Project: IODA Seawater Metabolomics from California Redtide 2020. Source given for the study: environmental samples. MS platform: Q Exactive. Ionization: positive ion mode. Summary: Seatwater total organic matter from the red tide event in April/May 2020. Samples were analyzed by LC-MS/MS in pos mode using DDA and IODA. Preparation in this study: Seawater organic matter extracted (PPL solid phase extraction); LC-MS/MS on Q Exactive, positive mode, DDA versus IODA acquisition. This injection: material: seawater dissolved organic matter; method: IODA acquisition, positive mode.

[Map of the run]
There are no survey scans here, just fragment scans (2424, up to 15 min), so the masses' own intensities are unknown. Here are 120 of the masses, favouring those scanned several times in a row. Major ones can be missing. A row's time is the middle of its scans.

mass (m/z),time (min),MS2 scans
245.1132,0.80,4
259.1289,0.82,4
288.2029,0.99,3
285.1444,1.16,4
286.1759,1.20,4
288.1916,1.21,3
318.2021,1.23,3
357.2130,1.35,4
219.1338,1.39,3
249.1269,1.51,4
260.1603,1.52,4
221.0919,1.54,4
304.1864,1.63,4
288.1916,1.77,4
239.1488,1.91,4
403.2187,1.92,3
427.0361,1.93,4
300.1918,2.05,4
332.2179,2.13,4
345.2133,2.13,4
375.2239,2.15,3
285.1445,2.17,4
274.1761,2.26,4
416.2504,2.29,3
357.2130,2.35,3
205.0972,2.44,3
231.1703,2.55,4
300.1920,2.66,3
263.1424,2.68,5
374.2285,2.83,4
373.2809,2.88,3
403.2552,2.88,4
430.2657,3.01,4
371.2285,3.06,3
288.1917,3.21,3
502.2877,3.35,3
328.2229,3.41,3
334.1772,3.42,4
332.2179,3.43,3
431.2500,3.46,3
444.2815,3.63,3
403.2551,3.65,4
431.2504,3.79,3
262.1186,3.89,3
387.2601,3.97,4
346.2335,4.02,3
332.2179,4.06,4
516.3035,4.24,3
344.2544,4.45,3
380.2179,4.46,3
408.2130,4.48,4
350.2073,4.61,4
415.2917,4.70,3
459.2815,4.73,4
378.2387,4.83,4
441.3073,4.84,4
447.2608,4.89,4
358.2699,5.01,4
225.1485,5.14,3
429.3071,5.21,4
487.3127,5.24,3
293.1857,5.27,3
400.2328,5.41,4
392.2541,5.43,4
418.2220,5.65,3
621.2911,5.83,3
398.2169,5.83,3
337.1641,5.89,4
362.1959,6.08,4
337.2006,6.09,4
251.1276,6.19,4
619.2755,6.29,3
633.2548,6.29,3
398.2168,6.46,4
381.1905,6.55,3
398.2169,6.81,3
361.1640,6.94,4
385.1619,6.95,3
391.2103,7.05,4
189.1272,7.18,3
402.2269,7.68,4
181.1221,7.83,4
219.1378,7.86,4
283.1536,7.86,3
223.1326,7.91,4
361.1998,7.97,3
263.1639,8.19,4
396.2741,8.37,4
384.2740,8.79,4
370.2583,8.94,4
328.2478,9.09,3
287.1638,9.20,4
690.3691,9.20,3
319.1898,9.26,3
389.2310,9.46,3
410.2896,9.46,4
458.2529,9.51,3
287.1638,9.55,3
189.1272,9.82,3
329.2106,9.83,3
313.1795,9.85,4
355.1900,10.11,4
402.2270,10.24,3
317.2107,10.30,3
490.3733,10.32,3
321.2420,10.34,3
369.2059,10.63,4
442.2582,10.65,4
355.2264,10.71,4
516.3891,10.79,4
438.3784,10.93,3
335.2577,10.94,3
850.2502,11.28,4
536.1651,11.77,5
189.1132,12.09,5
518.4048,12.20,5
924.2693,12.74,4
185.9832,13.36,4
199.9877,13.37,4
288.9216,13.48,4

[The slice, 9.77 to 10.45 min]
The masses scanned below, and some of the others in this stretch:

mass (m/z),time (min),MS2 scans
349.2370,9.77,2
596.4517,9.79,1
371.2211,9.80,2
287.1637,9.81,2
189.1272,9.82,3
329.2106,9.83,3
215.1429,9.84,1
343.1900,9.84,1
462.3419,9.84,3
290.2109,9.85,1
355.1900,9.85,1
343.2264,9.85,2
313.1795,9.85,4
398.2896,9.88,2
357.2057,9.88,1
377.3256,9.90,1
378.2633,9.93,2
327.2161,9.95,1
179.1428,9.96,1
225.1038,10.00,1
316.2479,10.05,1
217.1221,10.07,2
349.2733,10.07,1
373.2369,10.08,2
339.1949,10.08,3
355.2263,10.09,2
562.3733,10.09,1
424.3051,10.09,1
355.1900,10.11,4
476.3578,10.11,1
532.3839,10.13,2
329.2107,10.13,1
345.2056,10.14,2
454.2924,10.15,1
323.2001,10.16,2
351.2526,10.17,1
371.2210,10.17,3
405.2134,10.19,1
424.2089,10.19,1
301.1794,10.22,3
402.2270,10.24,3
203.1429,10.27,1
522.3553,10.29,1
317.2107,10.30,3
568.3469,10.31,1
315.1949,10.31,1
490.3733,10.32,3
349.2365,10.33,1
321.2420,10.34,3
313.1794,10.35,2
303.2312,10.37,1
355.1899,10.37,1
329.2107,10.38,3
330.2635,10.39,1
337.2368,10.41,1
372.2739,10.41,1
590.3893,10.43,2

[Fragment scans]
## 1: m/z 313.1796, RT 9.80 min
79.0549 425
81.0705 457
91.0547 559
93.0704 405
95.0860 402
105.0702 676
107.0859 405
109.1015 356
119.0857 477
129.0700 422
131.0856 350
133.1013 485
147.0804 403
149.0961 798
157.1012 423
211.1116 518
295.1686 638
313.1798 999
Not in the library, but it fragments like Plomestane (C#CCC12CCC(=O)C=C1CCC1C3CCC(=O)C3(C)CCC12) offset by +1.9793 = +O -CH2. Formula C20H24O3, [M+H]+. The link is tentative.
Peaks: 79.0549 C6H7+; 81.0705 C6H9+; 91.0547 C7H7+; 93.0704 C7H9+; 95.0860 C7H11+; 105.0702 C8H9+; 107.0859 C8H11+; 119.0857 C9H11+; 129.0700 C10H9+; 131.0856 C10H11+; 149.0961 C10H13O+; 157.1012 C12H13+; 295.1686 C20H23O2+ (H2O lost); 313.1798 C20H25O3+ precursor

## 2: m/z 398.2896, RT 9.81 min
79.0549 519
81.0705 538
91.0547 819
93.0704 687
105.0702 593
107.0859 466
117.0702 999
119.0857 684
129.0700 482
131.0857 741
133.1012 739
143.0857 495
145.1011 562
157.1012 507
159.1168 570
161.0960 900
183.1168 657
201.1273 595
C22H40NO5+; most likely C22H36O5 as [M+NH4]+. No structure assigned. Estimated probability 0.78.
Peaks: 79.0549 C6H7+; 81.0705 C6H9+; 91.0547 C7H7+; 93.0704 C7H9+; 105.0702 C8H9+; 107.0859 C8H11+; 117.0702 C9H9+; 119.0857 C9H11+; 129.0700 C10H9+; 131.0857 C10H11+; 143.0857 C11H11+; 157.1012 C12H13+; 159.1168 C12H15+; 161.0960 C11H13O+; 183.1168 C14H15+; 201.1273 C14H17O+

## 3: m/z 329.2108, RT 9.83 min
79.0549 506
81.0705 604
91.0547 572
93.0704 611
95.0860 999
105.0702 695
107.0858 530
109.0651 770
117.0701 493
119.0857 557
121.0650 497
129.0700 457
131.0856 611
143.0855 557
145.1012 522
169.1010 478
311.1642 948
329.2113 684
Ion formula C21H29O3+; adduct and structure open. Estimated probability 0.99.
Peaks: 79.0549 C6H7+; 81.0705 C6H9+; 91.0547 C7H7+; 93.0704 C7H9+; 95.0860 C7H11+; 105.0702 C8H9+; 107.0858 C8H11+; 109.0651 C7H9O+; 117.0701 C9H9+; 119.0857 C9H11+; 121.0650 C8H9O+; 129.0700 C10H9+; 131.0856 C10H11+; 143.0855 C11H11+; 169.1010 C13H13+; 329.2113 C21H29O3+ precursor

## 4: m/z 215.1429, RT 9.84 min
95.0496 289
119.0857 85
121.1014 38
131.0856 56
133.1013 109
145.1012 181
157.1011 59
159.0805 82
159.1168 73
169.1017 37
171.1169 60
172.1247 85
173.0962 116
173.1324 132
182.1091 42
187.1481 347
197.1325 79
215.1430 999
Ion formula C15H19O+; adduct and structure open. Estimated probability 1.00. Class: Prenol lipids.
Peaks: 95.0496 C6H7O+; 119.0857 C9H11+ (C6H8O lost); 121.1014 C9H13+ (C6H6O lost); 131.0856 C10H11+ (C5H8O lost); 157.1011 C12H13+ (C3H6O lost); 159.0805 C11H11O+ (C4H8 lost); 159.1168 C12H15+ (C3H4O lost); 169.1017 C13H13+ (C2H6O lost); 171.1169 C13H15+ (C2H4O lost); 172.1247 C13H16+•; 173.0962 C12H13O+ (C3H6 lost); 173.1324 C13H17+ (C2H2O lost); 182.1091 C14H14+•; 187.1481 C14H19+ (CO lost); 197.1325 C15H17+ (H2O lost); 215.1430 C15H19O+ precursor

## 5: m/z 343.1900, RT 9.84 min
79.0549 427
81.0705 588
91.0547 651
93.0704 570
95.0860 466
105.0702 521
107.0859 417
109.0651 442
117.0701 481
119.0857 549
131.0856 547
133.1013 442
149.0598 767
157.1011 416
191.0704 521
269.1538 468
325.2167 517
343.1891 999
Ion formula C21H27O4+; adduct and structure open. Estimated probability 0.99.
Peaks: 79.0549 C6H7+; 81.0705 C6H9+; 91.0547 C7H7+; 93.0704 C7H9+; 95.0860 C7H11+; 105.0702 C8H9+; 107.0859 C8H11+; 109.0651 C7H9O+; 117.0701 C9H9+; 119.0857 C9H11+; 131.0856 C10H11+; 149.0598 C9H9O2+; 157.1011 C12H13+; 191.0704 C11H11O3+; 269.1538 C18H21O2+ (C3H6O2 lost); 343.1891 C21H27O4+ precursor

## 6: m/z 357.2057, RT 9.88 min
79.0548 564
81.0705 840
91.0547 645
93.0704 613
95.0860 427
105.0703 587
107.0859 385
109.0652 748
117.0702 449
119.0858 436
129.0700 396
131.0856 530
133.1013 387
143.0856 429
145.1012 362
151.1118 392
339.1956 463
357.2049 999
Ion formula C22H29O4+; adduct and structure open. Estimated probability 1.00.
Peaks: 79.0548 C6H7+; 81.0705 C6H9+; 91.0547 C7H7+; 93.0704 C7H9+; 95.0860 C7H11+; 105.0703 C8H9+; 107.0859 C8H11+; 109.0652 C7H9O+; 117.0702 C9H9+; 119.0858 C9H11+; 129.0700 C10H9+; 131.0856 C10H11+; 143.0856 C11H11+; 151.1118 C10H15O+; 339.1956 C22H27O3+ (H2O lost); 357.2049 C22H29O4+ precursor

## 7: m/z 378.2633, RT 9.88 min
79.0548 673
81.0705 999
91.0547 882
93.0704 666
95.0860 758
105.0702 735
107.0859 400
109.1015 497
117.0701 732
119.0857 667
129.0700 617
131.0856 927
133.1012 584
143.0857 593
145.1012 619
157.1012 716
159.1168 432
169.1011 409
Ion formula C22H36NO4+; adduct and structure open. Estimated probability 1.00.
Peaks: 79.0548 C6H7+; 81.0705 C6H9+; 91.0547 C7H7+; 93.0704 C7H9+; 95.0860 C7H11+; 105.0702 C8H9+; 107.0859 C8H11+; 109.1015 C8H13+; 117.0701 C9H9+; 119.0857 C9H11+; 129.0700 C10H9+; 131.0856 C10H11+; 143.0857 C11H11+; 157.1012 C12H13+; 159.1168 C12H15+; 169.1011 C13H13+

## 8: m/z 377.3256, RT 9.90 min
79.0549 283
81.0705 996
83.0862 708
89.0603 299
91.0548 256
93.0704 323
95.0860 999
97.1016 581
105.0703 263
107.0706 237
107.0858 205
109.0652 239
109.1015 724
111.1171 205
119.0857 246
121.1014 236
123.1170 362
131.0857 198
C21H45O5+; most likely C21H44O5 as [M+H]+. No structure assigned. Estimated probability 0.82.
Peaks: 79.0549 C6H7+; 81.0705 C6H9+; 83.0862 C6H11+; 91.0548 C7H7+; 93.0704 C7H9+; 95.0860 C7H11+; 97.1016 C7H13+; 105.0703 C8H9+; 107.0706 C4H11O3+; 107.0858 C8H11+; 109.0652 C7H9O+; 109.1015 C8H13+; 111.1171 C8H15+; 119.0857 C9H11+; 121.1014 C9H13+; 123.1170 C9H15+; 131.0857 C10H11+

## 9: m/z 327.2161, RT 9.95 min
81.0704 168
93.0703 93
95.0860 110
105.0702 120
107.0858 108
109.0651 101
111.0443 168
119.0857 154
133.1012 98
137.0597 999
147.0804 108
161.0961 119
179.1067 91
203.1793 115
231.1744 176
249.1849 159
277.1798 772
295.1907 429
C18H31O5+; most likely C18H30O5 as [M+H]+. No structure assigned. Estimated probability 0.95.
Candidates for C18H30O5 [M+H]+, with the chance of each: 11-(2-methoxy-3,4-dimethyl-5-oxofuran-2-yl)undecanoic acid, COC1(CCCCCCCCCCC(=O)O)OC(=O)C(C)=C1C 0.41; COC(=O)CCCCCCCCCCC1(O)OC(=O)C(C)=C1C 0.11; other 0.48
Peaks: 81.0704 C6H9+; 93.0703 C7H9+; 95.0860 C7H11+; 105.0702 C8H9+; 107.0858 C8H11+; 109.0651 C7H9O+; 111.0443 C6H7O2+; 119.0857 C9H11+; 137.0597 C8H9O2+; 161.0961 C11H13O+; 179.1067 C11H15O2+; 203.1793 C15H23+; 231.1744 C16H23O+; 249.1849 C16H25O2+ (C2H6O3 lost); 277.1798 C17H25O3+; 295.1907 C17H27O4+ (CH4O lost)

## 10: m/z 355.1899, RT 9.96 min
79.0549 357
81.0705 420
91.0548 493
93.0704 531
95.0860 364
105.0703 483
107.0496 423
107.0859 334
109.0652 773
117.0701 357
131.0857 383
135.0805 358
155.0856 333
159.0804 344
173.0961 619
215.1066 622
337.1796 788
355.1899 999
Ion formula C22H27O4+; adduct and structure open. Estimated probability 1.00.
Peaks: 79.0549 C6H7+; 81.0705 C6H9+; 91.0548 C7H7+; 93.0704 C7H9+; 95.0860 C7H11+; 105.0703 C8H9+; 107.0496 C7H7O+; 107.0859 C8H11+; 109.0652 C7H9O+; 117.0701 C9H9+; 131.0857 C10H11+; 135.0805 C9H11O+; 155.0856 C12H11+; 159.0804 C11H11O+; 173.0961 C12H13O+; 215.1066 C14H15O2+; 337.1796 C22H25O3+ (H2O lost); 355.1899 C22H27O4+ precursor

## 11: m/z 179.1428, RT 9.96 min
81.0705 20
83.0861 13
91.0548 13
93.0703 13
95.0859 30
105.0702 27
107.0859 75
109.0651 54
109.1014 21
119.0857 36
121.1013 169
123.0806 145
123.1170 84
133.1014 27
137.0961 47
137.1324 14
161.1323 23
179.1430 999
C12H19O+; most likely C12H18O as [M+H]+. No structure assigned. Estimated probability 0.78.
Peaks: 81.0705 C6H9+ (C6H10O lost); 83.0861 C6H11+ (C6H8O lost); 91.0548 C7H7+ (C5H12O lost); 93.0703 C7H9+ (C5H10O lost); 95.0859 C7H11+ (C5H8O lost); 105.0702 C8H9+ (C4H10O lost); 107.0859 C8H11+ (C4H8O lost); 109.0651 C7H9O+ (C5H10 lost); 109.1014 C8H13+ (C4H6O lost); 119.0857 C9H11+ (C3H8O lost); 121.1013 C9H13+ (C3H6O lost); 123.0806 C8H11O+ (C4H8 lost); 123.1170 C9H15+ (C3H4O lost); 137.0961 C9H13O+ (C3H6 lost); 137.1324 C10H17+ (C2H2O lost); 161.1323 C12H17+ (H2O lost); 179.1430 C12H19O+ precursor

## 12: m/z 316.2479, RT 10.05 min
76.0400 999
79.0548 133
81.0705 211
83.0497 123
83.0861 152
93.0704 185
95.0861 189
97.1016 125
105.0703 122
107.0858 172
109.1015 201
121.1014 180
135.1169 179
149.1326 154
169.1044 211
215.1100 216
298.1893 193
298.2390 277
Ion formula C17H34NO4+; adduct and structure open. Estimated probability 1.00. Class: Carboxylic acids and derivatives.
Peaks: 76.0400 C2H6NO2+; 79.0548 C6H7+; 81.0705 C6H9+; 83.0497 C5H7O+; 83.0861 C6H11+; 93.0704 C7H9+; 95.0861 C7H11+; 97.1016 C7H13+; 105.0703 C8H9+; 107.0858 C8H11+; 109.1015 C8H13+; 121.1014 C9H13+; 135.1169 C10H15+; 149.1326 C11H17+; 298.2390 C17H32NO3+ (H2O lost)

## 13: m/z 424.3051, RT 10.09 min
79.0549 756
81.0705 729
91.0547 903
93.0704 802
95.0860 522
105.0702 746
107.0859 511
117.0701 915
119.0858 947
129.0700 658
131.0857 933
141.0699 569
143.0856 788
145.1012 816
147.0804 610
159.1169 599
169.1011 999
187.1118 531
C24H42NO5+; most likely C24H38O5 as [M+NH4]+. No structure assigned. Estimated probability 0.95.
Peaks: 79.0549 C6H7+; 81.0705 C6H9+; 91.0547 C7H7+; 93.0704 C7H9+; 95.0860 C7H11+; 105.0702 C8H9+; 107.0859 C8H11+; 117.0701 C9H9+; 119.0858 C9H11+; 129.0700 C10H9+; 131.0857 C10H11+; 141.0699 C11H9+; 143.0856 C11H11+; 159.1169 C12H15+; 169.1011 C13H13+; 187.1118 C13H15O+

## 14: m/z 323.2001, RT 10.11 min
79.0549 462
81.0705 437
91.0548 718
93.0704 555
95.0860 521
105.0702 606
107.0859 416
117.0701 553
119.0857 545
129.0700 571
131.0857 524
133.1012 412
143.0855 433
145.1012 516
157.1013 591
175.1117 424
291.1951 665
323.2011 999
Ion formula C22H27O2+; adduct and structure open. Estimated probability 0.99.
Peaks: 79.0549 C6H7+; 81.0705 C6H9+; 91.0548 C7H7+; 93.0704 C7H9+; 95.0860 C7H11+; 105.0702 C8H9+; 107.0859 C8H11+; 117.0701 C9H9+; 119.0857 C9H11+; 129.0700 C10H9+; 131.0857 C10H11+; 143.0855 C11H11+; 157.1013 C12H13+; 175.1117 C12H15O+; 323.2011 C22H27O2+ precursor

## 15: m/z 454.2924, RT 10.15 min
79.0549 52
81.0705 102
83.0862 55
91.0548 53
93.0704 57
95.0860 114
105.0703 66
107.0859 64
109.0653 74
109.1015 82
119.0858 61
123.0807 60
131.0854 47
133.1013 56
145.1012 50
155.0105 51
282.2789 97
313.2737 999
Lipid: LPE 16:0 (C21H44NO7P, [M+H]+).
Peaks: 79.0549 C6H7+; 81.0705 C6H9+; 83.0862 C6H11+; 91.0548 C7H7+; 93.0704 C7H9+; 95.0860 C7H11+; 105.0703 C8H9+; 107.0859 C8H11+; 109.0653 C7H9O+; 109.1015 C8H13+; 119.0858 C9H11+; 123.0807 C8H11O+; 131.0854 C10H11+; 155.0105 C3H8O5P+; 282.2789 C18H36NO+; 313.2737 C19H37O3+

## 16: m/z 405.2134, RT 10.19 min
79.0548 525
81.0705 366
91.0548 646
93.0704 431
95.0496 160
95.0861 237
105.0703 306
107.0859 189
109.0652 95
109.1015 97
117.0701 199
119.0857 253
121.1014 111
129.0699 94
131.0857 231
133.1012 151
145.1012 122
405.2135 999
Formula C19H32O9 ([M+H]+), rings plus double bonds: 4. No structure assigned.
Peaks: 79.0548 C6H7+; 81.0705 C6H9+; 91.0548 C7H7+; 93.0704 C7H9+; 95.0496 C6H7O+; 95.0861 C7H11+; 105.0703 C8H9+; 107.0859 C8H11+; 109.0652 C7H9O+; 109.1015 C8H13+; 117.0701 C9H9+; 119.0857 C9H11+; 121.1014 C9H13+; 129.0699 C10H9+; 131.0857 C10H11+; 405.2135 C19H33O9+ precursor

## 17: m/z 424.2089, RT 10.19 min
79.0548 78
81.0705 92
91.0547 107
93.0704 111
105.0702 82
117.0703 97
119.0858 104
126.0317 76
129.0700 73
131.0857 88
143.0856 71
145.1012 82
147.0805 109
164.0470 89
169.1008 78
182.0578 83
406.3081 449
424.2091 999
Ion formula probably C23H31NNaO5+. Another ion of the same compound would help confirm this. Estimated probability 0.83.
Peaks: 79.0548 C6H7+; 81.0705 C6H9+; 91.0547 C7H7+; 93.0704 C7H9+; 105.0702 C8H9+; 117.0703 C9H9+; 119.0858 C9H11+; 126.0317 C7H5NNa+; 129.0700 C10H9+; 131.0857 C10H11+; 143.0856 C11H11+; 164.0470 C10H7NNa+; 169.1008 C13H13+; 182.0578 C10H9NNaO+; 424.2091 C23H31NNaO5+ precursor

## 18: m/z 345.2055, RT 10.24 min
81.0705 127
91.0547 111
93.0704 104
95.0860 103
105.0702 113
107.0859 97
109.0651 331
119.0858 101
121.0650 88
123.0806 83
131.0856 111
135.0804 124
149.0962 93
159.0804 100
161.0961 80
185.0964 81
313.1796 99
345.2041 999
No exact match. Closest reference: 4-Androsten-11beta-ol-3,17-dione, CC12CC(O)C3C(CCC4=CC(=O)CCC43C)C1CCC2=O ([M+H]+ 303.1955), shifted by +42.0106 (+C2H2O). Likely C21H28O4, observed as [M+H]+. The scaffold is a hypothesis.
Peaks: 81.0705 C6H9+; 91.0547 C7H7+; 93.0704 C7H9+; 95.0860 C7H11+; 105.0702 C8H9+; 107.0859 C8H11+; 109.0651 C7H9O+; 119.0858 C9H11+; 121.0650 C8H9O+; 123.0806 C8H11O+; 131.0856 C10H11+; 135.0804 C9H11O+; 149.0962 C10H13O+; 159.0804 C11H11O+; 161.0961 C11H13O+; 185.0964 C13H13O+; 345.2041 C21H29O4+ precursor

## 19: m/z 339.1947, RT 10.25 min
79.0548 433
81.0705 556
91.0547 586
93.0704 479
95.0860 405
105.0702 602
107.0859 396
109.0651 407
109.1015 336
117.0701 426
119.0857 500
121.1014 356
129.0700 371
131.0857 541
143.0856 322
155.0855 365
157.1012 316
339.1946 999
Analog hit: Gestoden | C#CC1(O)C=CC2C3CC=C4CC(=O)CCC4C3CCC21CC | [M+H]+ | delta +27.9949 | +CO. Ion C22H27O3+, neutral C22H26O3. Treat the relationship as a lead only.
Peaks: 79.0548 C6H7+; 81.0705 C6H9+; 91.0547 C7H7+; 93.0704 C7H9+; 95.0860 C7H11+; 105.0702 C8H9+; 107.0859 C8H11+; 109.0651 C7H9O+; 109.1015 C8H13+; 117.0701 C9H9+; 119.0857 C9H11+; 121.1014 C9H13+; 129.0700 C10H9+; 131.0857 C10H11+; 143.0856 C11H11+; 155.0855 C12H11+; 157.1012 C12H13+; 339.1946 C22H27O3+ precursor

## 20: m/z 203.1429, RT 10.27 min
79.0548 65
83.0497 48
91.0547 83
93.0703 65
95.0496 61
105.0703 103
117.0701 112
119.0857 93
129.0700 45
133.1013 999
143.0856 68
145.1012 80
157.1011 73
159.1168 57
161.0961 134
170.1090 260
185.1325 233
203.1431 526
Ion formula C14H19O+; adduct and structure open. Estimated probability 1.00.
Peaks: 79.0548 C6H7+; 83.0497 C5H7O+; 91.0547 C7H7+; 93.0703 C7H9+; 95.0496 C6H7O+; 105.0703 C8H9+ (C6H10O lost); 117.0701 C9H9+ (C5H10O lost); 119.0857 C9H11+ (C5H8O lost); 129.0700 C10H9+ (C4H10O lost); 143.0856 C11H11+ (C3H8O lost); 157.1011 C12H13+ (C2H6O lost); 159.1168 C12H15+ (C2H4O lost); 161.0961 C11H13O+ (C3H6 lost); 170.1090 C13H14+•; 185.1325 C14H17+ (H2O lost); 203.1431 C14H19O+ precursor

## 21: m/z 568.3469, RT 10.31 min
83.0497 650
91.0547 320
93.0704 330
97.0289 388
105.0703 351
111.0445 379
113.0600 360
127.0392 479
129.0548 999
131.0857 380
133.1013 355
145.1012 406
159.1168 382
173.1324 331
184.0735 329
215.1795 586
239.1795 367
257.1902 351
Tentative formulas, best first: C30H50NO9+, score 0.77. Assuming C30H50NO9+: assigned ions: 257.1902 C18H25O+, 239.1795 C18H23+, 215.1795 C16H23+, 173.1324 C13H17+, 159.1168 C12H15+, 131.0857 C10H11+, 129.0548 C6H9O3+, 127.0392 C6H7O3+, 113.0600 C6H9O2+, 111.0445 C6H7O2+, 105.0703 C8H9+, 97.0289 C5H5O2+, 93.0704 C7H9+, 91.0547 C7H7+, 83.0497 C5H7O+.

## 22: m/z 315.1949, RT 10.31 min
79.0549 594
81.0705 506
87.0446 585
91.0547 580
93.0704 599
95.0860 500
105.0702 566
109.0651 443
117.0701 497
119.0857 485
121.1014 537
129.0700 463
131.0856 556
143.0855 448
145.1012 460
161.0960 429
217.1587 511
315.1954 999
Ion formula C20H27O3+; adduct and structure open. Estimated probability 1.00.
Peaks: 79.0549 C6H7+; 81.0705 C6H9+; 87.0446 C4H7O2+; 91.0547 C7H7+; 93.0704 C7H9+; 95.0860 C7H11+; 105.0702 C8H9+; 109.0651 C7H9O+; 117.0701 C9H9+; 119.0857 C9H11+; 121.1014 C9H13+; 129.0700 C10H9+; 131.0856 C10H11+; 143.0855 C11H11+; 161.0960 C11H13O+; 217.1587 C15H21O+ (C5H6O2 lost); 315.1954 C20H27O3+ precursor

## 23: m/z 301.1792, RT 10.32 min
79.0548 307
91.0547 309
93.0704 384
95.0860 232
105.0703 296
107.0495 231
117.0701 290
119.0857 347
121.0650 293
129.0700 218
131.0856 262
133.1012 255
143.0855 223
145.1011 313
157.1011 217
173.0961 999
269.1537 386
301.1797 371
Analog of 4-Androsten-11beta-ol-3,17-dione (CC12CC(O)C3C(CCC4=CC(=O)CCC43C)C1CCC2=O); mass difference -2.0157, -H2. So [M+H]+ of C19H24O3. Treat the relationship as a lead only.
Peaks: 79.0548 C6H7+; 91.0547 C7H7+; 93.0704 C7H9+; 95.0860 C7H11+; 105.0703 C8H9+; 107.0495 C7H7O+; 117.0701 C9H9+; 119.0857 C9H11+; 121.0650 C8H9O+; 129.0700 C10H9+; 131.0856 C10H11+; 143.0855 C11H11+; 157.1011 C12H13+; 173.0961 C12H13O+; 301.1797 C19H25O3+ precursor

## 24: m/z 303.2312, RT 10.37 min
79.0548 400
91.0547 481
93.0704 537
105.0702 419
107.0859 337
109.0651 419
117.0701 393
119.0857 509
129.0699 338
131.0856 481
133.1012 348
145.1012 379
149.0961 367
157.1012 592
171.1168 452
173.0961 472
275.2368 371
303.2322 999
Ion formula C20H31O2+; adduct and structure open. Estimated probability 1.00.
Peaks: 79.0548 C6H7+; 91.0547 C7H7+; 93.0704 C7H9+; 105.0702 C8H9+; 107.0859 C8H11+; 109.0651 C7H9O+; 117.0701 C9H9+; 119.0857 C9H11+; 129.0699 C10H9+; 131.0856 C10H11+; 149.0961 C10H13O+; 157.1012 C12H13+; 171.1168 C13H15+; 173.0961 C12H13O+; 275.2368 C19H31O+ (CO lost); 303.2322 C20H31O2+ precursor

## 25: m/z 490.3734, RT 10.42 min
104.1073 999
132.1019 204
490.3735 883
Likely LDGCC 16:0, CCCCCCCCCCCCCCCC(=O)OCC(O)COC(OCC[N+](C)(C)C)C(=O)[O-] or a close isomer (C26H51NO7, [M+H]+). Estimated probability 0.84.
Peaks: 104.1073 C5H14NO+; 132.1019 C6H14NO2+; 490.3735 C26H52NO7+ precursor

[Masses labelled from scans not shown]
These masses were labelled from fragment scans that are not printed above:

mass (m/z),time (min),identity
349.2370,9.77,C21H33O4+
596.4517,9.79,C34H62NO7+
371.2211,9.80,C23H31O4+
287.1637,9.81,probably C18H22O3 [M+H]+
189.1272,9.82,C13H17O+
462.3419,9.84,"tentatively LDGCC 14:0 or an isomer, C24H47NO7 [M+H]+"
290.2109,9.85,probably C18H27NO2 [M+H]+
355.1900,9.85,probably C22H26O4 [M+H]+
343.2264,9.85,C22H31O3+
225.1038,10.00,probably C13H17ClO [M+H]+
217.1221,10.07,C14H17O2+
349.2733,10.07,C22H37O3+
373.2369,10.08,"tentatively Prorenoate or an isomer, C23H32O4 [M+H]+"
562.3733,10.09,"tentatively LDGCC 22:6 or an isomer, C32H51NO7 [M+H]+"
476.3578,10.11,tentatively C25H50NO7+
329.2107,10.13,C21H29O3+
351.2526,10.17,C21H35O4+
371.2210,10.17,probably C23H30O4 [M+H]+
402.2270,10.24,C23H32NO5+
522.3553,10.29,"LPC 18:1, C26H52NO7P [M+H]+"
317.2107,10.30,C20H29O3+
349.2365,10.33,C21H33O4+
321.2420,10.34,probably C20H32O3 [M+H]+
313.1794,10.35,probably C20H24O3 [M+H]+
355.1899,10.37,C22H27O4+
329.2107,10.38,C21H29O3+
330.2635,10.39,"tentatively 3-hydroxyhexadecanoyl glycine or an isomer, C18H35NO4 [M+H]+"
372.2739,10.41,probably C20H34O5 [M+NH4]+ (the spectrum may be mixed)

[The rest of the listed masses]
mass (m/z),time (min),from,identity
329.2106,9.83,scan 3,C21H29O3+
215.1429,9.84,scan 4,C15H19O+
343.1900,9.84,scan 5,C21H27O4+
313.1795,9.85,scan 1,probably C20H24O3 [M+H]+
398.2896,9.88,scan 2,probably C22H36O5 [M+NH4]+
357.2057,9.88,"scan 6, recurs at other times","C22H29O4+ (perhaps background, or a peak's tail)"
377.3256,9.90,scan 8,probably C21H44O5 [M+H]+
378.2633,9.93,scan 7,C22H36NO4+
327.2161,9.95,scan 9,probably C18H30O5 [M+H]+
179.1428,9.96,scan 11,probably C12H18O [M+H]+
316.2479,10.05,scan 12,C17H34NO4+
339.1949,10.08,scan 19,probably C22H26O3 [M+H]+
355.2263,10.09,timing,probably [M+H-H2O]+ of the molecule that gives 373.2369 (tentatively Prorenoate or an isomer)
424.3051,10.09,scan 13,probably C24H38O5 [M+NH4]+
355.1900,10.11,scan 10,C22H27O4+
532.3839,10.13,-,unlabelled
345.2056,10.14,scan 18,probably C21H28O4 [M+H]+
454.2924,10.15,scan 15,"LPE 16:0, C21H44NO7P [M+H]+"
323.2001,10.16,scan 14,C22H27O2+
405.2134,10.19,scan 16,probably C19H32O9 [M+H]+
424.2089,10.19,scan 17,tentatively C23H31NNaO5+
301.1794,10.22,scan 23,probably C19H24O3 [M+H]+
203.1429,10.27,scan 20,C14H19O+
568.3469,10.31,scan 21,unlabelled
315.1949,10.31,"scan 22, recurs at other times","C20H27O3+ (perhaps background, or a peak's tail)"
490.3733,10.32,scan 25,"likely LDGCC 16:0 or an isomer, C26H51NO7 [M+H]+"
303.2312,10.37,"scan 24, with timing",probably [M+H-H2O]+ of the molecule that gives 321.2420 (C20H32O3)
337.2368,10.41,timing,probably [M+H-H2O]+ of the molecule that gives 372.2739 (C20H34O5)
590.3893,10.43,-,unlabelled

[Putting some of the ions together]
- At 10.08 min, 2 masses probably come from one molecule, tentatively Prorenoate or an isomer (C23H32O4): 373.2369 [M+H]+ and 355.2263 [M+H-H2O]+.
- At 10.34 min, 2 masses probably come from one molecule, C20H32O3: 321.2420 [M+H]+ and 303.2312 [M+H-H2O]+.
- At 10.41 min, 2 masses probably come from one molecule, C20H34O5: 372.2739 [M+NH4]+ and 337.2368 [M+H-H2O]+.